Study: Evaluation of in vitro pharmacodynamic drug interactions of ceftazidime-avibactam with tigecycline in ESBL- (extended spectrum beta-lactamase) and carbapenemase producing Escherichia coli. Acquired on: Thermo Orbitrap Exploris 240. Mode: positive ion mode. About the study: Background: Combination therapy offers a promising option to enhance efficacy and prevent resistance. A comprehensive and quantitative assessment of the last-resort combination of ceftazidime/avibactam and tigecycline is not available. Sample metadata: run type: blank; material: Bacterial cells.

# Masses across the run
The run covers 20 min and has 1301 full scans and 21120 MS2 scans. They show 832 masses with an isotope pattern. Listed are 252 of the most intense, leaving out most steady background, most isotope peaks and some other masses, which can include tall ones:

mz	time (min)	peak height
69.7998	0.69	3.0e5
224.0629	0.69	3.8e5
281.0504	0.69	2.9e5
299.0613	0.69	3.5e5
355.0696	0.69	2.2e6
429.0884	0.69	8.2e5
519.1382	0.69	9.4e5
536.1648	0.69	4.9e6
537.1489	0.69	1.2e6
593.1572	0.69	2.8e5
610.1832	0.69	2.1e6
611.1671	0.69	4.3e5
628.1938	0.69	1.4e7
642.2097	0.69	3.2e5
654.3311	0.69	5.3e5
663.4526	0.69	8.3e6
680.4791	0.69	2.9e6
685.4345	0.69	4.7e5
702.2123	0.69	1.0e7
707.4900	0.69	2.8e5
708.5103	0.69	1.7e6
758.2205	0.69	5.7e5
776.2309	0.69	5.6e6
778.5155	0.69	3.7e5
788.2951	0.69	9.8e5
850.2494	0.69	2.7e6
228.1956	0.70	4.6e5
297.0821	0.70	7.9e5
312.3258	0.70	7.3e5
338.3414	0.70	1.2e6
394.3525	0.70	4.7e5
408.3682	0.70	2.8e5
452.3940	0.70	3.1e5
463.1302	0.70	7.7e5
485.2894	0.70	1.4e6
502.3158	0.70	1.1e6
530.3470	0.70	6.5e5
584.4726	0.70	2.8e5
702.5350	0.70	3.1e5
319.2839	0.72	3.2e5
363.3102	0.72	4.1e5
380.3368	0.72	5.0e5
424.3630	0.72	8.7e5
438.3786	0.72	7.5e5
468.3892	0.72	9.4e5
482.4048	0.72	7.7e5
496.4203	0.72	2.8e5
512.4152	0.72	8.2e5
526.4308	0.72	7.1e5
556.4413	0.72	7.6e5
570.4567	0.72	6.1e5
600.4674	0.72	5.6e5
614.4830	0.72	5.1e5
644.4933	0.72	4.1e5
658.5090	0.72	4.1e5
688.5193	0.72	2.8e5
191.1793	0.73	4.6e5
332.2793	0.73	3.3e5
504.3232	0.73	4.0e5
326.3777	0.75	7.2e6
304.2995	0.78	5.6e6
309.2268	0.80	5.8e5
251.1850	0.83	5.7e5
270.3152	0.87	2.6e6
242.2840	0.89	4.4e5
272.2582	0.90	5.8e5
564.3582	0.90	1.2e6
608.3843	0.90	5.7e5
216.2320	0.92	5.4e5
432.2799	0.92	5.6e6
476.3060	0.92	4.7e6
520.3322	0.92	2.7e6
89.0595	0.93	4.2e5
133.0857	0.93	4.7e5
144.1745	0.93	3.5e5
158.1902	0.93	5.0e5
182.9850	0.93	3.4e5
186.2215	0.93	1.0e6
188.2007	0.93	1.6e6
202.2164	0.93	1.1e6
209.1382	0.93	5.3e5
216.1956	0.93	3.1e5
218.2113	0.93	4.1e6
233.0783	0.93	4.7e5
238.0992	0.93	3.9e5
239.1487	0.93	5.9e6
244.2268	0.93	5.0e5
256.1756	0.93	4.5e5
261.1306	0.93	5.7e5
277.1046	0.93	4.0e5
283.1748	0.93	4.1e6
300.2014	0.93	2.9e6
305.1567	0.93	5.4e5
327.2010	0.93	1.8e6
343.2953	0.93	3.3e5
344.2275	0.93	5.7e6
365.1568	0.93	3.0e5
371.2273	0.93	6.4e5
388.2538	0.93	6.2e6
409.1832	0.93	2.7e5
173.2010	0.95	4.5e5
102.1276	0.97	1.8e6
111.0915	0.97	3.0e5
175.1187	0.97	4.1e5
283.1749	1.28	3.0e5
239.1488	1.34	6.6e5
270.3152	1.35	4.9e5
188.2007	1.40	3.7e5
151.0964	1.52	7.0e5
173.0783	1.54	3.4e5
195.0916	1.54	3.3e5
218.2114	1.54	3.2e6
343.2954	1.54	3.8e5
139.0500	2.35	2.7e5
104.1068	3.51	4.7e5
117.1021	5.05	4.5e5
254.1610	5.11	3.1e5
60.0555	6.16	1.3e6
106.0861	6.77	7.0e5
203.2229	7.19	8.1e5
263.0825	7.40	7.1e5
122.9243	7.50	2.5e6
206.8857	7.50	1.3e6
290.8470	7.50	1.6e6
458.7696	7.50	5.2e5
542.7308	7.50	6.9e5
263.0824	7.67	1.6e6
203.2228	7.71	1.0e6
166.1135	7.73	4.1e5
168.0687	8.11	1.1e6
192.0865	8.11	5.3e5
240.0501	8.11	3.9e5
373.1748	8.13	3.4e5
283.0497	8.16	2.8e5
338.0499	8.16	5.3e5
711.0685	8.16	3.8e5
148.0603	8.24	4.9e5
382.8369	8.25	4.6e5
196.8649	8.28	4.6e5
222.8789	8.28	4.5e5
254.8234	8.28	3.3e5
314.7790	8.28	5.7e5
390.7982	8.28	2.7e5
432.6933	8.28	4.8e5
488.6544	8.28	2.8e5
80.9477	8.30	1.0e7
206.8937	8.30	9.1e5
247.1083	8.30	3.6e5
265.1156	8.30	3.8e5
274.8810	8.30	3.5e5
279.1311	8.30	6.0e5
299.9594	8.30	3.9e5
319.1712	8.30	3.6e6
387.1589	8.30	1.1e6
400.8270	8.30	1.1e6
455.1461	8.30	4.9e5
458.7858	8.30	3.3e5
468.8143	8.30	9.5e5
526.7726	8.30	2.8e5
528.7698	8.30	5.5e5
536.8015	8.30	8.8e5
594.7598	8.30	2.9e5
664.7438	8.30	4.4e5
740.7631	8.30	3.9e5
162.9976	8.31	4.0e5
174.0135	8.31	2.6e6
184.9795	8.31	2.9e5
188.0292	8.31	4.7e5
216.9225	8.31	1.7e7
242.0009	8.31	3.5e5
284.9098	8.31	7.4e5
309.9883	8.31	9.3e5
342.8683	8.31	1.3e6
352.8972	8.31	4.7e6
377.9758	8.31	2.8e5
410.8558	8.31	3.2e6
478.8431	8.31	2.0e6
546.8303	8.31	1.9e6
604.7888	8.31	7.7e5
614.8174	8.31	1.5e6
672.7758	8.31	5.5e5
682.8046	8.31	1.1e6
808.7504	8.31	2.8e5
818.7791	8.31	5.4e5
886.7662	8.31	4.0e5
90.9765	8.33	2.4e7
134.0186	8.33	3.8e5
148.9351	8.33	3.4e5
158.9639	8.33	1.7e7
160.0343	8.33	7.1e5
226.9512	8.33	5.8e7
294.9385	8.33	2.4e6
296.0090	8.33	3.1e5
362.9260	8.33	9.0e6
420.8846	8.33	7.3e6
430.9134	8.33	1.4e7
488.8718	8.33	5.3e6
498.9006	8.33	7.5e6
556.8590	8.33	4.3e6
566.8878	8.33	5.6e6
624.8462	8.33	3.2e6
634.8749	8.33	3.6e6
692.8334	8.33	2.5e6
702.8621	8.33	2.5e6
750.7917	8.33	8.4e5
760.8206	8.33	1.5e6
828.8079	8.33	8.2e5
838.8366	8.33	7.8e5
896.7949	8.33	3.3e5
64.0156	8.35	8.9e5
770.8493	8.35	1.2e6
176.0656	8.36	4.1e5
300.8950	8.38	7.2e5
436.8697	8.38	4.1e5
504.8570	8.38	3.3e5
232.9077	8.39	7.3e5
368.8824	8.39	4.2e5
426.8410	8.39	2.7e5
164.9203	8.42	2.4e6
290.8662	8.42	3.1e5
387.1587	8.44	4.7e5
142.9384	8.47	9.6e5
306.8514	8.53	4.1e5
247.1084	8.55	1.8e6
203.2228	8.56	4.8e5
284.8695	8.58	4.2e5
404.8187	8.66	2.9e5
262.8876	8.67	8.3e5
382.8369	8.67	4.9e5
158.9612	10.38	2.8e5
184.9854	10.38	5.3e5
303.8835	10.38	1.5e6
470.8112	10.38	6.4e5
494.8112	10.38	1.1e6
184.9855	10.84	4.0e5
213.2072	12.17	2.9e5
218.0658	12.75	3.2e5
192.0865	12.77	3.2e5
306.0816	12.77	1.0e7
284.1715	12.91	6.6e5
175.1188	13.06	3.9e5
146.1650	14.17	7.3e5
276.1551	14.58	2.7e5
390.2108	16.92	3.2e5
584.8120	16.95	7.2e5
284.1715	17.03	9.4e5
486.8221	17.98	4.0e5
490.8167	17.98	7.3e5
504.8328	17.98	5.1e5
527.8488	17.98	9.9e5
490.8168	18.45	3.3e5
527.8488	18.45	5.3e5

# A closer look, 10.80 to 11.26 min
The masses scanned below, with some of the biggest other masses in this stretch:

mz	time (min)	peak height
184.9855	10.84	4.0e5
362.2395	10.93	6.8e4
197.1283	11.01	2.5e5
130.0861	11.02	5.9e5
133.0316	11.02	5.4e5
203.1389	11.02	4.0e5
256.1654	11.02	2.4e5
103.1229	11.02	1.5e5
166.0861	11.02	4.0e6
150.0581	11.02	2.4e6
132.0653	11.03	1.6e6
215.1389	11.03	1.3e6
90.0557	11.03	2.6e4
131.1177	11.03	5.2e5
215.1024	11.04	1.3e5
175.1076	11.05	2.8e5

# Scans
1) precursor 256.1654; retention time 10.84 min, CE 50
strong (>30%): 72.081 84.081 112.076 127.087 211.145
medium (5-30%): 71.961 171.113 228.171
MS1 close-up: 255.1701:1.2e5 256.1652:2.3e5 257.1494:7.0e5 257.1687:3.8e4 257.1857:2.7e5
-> Ion formula C12H22N3O3+; adduct and structure open.

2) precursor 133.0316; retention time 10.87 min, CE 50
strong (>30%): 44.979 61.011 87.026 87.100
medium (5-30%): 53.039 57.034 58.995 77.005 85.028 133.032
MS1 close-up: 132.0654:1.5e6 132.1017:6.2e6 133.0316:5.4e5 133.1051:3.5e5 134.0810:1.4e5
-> Ion formula C5H9O2S+; adduct and structure open.

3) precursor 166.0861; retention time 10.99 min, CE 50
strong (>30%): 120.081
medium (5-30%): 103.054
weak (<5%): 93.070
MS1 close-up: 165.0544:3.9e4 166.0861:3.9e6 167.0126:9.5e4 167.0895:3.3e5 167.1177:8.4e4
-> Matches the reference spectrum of Phenylalanine. Formula C9H11NO2, ion [M+H]+, structure NC(Cc1ccccc1)C(=O)O.

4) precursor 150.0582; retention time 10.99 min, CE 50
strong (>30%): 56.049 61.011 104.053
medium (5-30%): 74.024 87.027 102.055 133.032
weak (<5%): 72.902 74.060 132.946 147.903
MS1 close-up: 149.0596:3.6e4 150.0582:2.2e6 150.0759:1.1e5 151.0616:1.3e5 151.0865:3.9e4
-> Level 2: Methionine | C5H11NO2S | [M+H]+ | CSCCC(N)C(=O)O Regioisomers cannot be ruled out by MS2.

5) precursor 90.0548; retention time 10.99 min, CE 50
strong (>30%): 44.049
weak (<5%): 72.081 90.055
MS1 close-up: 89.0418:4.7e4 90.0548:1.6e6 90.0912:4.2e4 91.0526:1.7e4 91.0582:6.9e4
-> Ion formula C3H8NO2+; adduct and structure open.
Possible structures for C3H7NO2 [M+H]+ (probability): Alanine, CC(N)C(=O)O: 0.26; Sarcosine, CNCC(=O)O: 0.04; beta-Alanine, NCCC(=O)O: 0.04; not listed: 0.66

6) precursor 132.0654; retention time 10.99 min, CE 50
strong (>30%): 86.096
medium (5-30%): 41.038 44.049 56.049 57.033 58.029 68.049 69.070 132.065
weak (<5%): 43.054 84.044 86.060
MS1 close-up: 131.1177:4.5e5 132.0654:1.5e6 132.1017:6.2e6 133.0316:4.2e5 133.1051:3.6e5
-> Ion formula C5H10NO3+; adduct and structure open. Some main peaks are unassigned, so the spectrum may be mixed. The spectrum may be mixed.

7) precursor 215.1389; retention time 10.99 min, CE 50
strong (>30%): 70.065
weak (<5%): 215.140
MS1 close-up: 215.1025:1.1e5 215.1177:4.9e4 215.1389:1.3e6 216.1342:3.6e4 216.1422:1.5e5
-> [M+H]+ of C10H18N2O3; probably H-Pro-Val-OH, CC(C)C(NC(=O)C1CCCN1)C(=O)O or a near isomer.

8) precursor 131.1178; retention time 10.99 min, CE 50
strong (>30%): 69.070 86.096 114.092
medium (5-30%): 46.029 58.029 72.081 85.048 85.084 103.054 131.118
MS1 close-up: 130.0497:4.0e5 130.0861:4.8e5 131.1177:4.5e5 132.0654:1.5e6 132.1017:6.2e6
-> C6H15N2O+; most likely C6H14N2O as [M+H]+. No structure assigned. Class: Carboxylic acids and derivatives.
Possible structures for C6H14N2O [M+H]+ (probability): N-(5-aminopentyl)formamide, NCCCCCNC=O: 0.45; not listed: 0.55

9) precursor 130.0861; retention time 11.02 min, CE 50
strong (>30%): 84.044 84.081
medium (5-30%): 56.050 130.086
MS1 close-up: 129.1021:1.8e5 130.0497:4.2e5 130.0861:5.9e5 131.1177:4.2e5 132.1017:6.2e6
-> Precursor loses CH2O2 to 84.081, C2H6O to 84.044. [M+H]+ of C6H11NO2; best candidate, uncertain: Pipecolic acid, O=C(O)C1CCCCN1. Class: Carboxylic acids and derivatives.
Possible structures for C6H11NO2 [M+H]+ (probability): Pipecolic acid, O=C(O)C1CCCCN1: 0.70; not listed: 0.30

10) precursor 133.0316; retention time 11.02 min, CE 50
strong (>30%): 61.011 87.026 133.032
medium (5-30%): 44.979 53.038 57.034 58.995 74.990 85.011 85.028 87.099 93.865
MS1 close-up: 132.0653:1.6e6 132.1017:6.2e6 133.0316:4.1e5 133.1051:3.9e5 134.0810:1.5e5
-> Precursor loses CH2O2 to 87.026. C5H9O2S+; most likely C5H8O2S as [M+H]+. No structure assigned. The spectrum may be mixed.
Possible structures for C5H8O2S [M+H]+ (probability): 3-methylsulfanyloxolan-2-one, CSC1CCOC1=O: 0.19; not listed: 0.81

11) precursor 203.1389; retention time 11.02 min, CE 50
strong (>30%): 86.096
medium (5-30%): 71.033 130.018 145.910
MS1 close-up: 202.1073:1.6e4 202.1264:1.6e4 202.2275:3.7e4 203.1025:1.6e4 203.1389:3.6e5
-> Ion formula probably C9H19N2O3+. Class: Carboxylic acids and derivatives.
Possible structures for C9H18N2O3 [M+H]+ (probability): Leu-ala, CC(C)CC(N)C(=O)NC(C)C(=O)O: 0.18; not listed: 0.82

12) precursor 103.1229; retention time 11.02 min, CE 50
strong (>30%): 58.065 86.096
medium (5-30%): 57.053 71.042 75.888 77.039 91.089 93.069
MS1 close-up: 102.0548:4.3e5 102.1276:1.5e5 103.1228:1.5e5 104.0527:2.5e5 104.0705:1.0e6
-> Precursor loses NH3 to 86.096, C2H7N to 58.065. C5H15N2+; most likely C5H14N2 as [M+H]+. No structure assigned. A better scan would help confirm this.
Possible structures for C5H14N2 [M+H]+ (probability): Dimethylaminopropylamine, CN(C)CCCN: 0.30; N'-ethylpropane-1,3-diamine, CCNCCCN: 0.04; not listed: 0.66

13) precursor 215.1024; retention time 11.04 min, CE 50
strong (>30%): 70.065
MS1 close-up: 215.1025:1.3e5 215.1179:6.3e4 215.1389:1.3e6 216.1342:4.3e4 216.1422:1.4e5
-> C9H15N2O4+; most likely C9H14N2O4 as [M+H]+. No structure assigned. The spectrum may be mixed.

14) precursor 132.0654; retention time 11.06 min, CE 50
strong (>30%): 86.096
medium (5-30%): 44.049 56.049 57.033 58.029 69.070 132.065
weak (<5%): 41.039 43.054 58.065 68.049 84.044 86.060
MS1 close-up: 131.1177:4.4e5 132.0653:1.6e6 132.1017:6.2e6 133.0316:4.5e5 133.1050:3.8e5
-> Ion formula C5H10NO3+; adduct and structure open. Some main peaks are unassigned, so the spectrum may be mixed. The spectrum may be mixed.

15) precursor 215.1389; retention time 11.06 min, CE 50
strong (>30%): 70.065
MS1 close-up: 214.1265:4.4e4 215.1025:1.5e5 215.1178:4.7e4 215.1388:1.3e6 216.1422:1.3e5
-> [M+H]+ of C10H18N2O3; probably H-Pro-Val-OH, CC(C)C(NC(=O)C1CCCN1)C(=O)O or a near isomer.

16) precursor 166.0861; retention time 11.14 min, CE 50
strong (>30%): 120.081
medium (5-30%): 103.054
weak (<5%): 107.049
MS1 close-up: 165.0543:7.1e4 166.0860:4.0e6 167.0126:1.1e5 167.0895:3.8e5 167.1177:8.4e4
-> Level 2: Phenylalanine | C9H11NO2 | [M+H]+ | NC(Cc1ccccc1)C(=O)O

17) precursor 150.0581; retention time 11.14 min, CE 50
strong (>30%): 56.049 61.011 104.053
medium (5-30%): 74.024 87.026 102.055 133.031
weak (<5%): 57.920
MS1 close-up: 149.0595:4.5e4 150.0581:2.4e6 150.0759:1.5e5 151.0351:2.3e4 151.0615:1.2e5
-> Level 2: Methionine | C5H11NO2S | [M+H]+ | CSCCC(N)C(=O)O No standard was run, so an isomer is possible.

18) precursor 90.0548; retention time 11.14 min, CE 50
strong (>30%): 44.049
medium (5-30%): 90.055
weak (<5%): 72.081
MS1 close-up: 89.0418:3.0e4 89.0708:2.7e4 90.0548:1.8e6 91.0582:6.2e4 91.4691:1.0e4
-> Ion formula C3H8NO2+; adduct and structure open.
Possible structures for C3H7NO2 [M+H]+ (probability): Alanine, CC(N)C(=O)O: 0.26; Sarcosine, CNCC(=O)O: 0.03; not listed: 0.71

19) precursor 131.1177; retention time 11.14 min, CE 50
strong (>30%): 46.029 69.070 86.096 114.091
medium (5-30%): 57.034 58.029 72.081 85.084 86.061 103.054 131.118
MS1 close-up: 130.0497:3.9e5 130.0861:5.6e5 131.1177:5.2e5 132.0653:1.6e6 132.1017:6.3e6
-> C6H15N2O+; most likely C6H14N2O as [M+H]+. No structure assigned. Class: Carboxylic acids and derivatives.
Possible structures for C6H14N2O [M+H]+ (probability): N-(5-aminopentyl)formamide, NCCCCCNC=O: 0.45; not listed: 0.55

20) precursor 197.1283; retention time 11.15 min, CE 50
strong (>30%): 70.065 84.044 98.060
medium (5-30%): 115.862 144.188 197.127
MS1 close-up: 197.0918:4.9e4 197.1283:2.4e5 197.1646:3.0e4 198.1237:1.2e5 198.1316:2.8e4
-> Ion formula C10H17N2O2+; adduct and structure open.

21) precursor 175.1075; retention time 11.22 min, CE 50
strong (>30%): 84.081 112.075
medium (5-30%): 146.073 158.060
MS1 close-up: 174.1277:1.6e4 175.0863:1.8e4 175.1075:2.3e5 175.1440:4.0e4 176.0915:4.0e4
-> C7H15N2O3+; most likely C7H14N2O3 as [M+H]+. No structure assigned.
Possible structures for C7H14N2O3 [M+H]+ (probability): N-epsilon-Formyl-L-lysine, NC(CCCCNC=O)C(=O)O: 0.30; not listed: 0.70

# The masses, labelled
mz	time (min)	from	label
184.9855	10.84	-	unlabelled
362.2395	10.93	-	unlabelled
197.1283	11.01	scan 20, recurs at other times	C10H17N2O2+ (perhaps background, or a peak's tail)
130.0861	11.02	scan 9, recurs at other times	tentatively Pipecolic acid, C6H11NO2 [M+H]+ (perhaps background, or a peak's tail)
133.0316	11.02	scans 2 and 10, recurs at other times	probably C5H8O2S [M+H]+ (the spectrum may be mixed) (perhaps background, or a peak's tail)
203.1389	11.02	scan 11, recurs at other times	tentatively C9H19N2O3+ (perhaps background, or a peak's tail)
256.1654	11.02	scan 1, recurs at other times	C12H22N3O3+ (perhaps background, or a peak's tail)
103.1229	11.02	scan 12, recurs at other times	probably C5H14N2 [M+H]+ (perhaps background, or a peak's tail)
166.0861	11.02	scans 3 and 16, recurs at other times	putatively Phenylalanine, C9H11NO2 [M+H]+ (perhaps background, or a peak's tail)
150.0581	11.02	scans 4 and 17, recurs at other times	putatively Methionine, C5H11NO2S [M+H]+ (perhaps background, or a peak's tail)
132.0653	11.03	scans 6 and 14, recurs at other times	probably C5H10NO3+ (the spectrum may be mixed) (perhaps background, or a peak's tail)
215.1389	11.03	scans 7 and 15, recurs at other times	likely H-Pro-Val-OH or an isomer, C10H18N2O3 [M+H]+ (perhaps background, or a peak's tail)
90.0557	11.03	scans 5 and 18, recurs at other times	C3H8NO2+ (perhaps background, or a peak's tail)
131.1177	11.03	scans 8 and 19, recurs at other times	probably C6H14N2O [M+H]+ (perhaps background, or a peak's tail)
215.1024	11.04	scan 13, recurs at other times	probably C9H14N2O4 [M+H]+ (the spectrum may be mixed) (perhaps background, or a peak's tail)
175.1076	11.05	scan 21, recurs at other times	probably C7H14N2O3 [M+H]+ (perhaps background, or a peak's tail)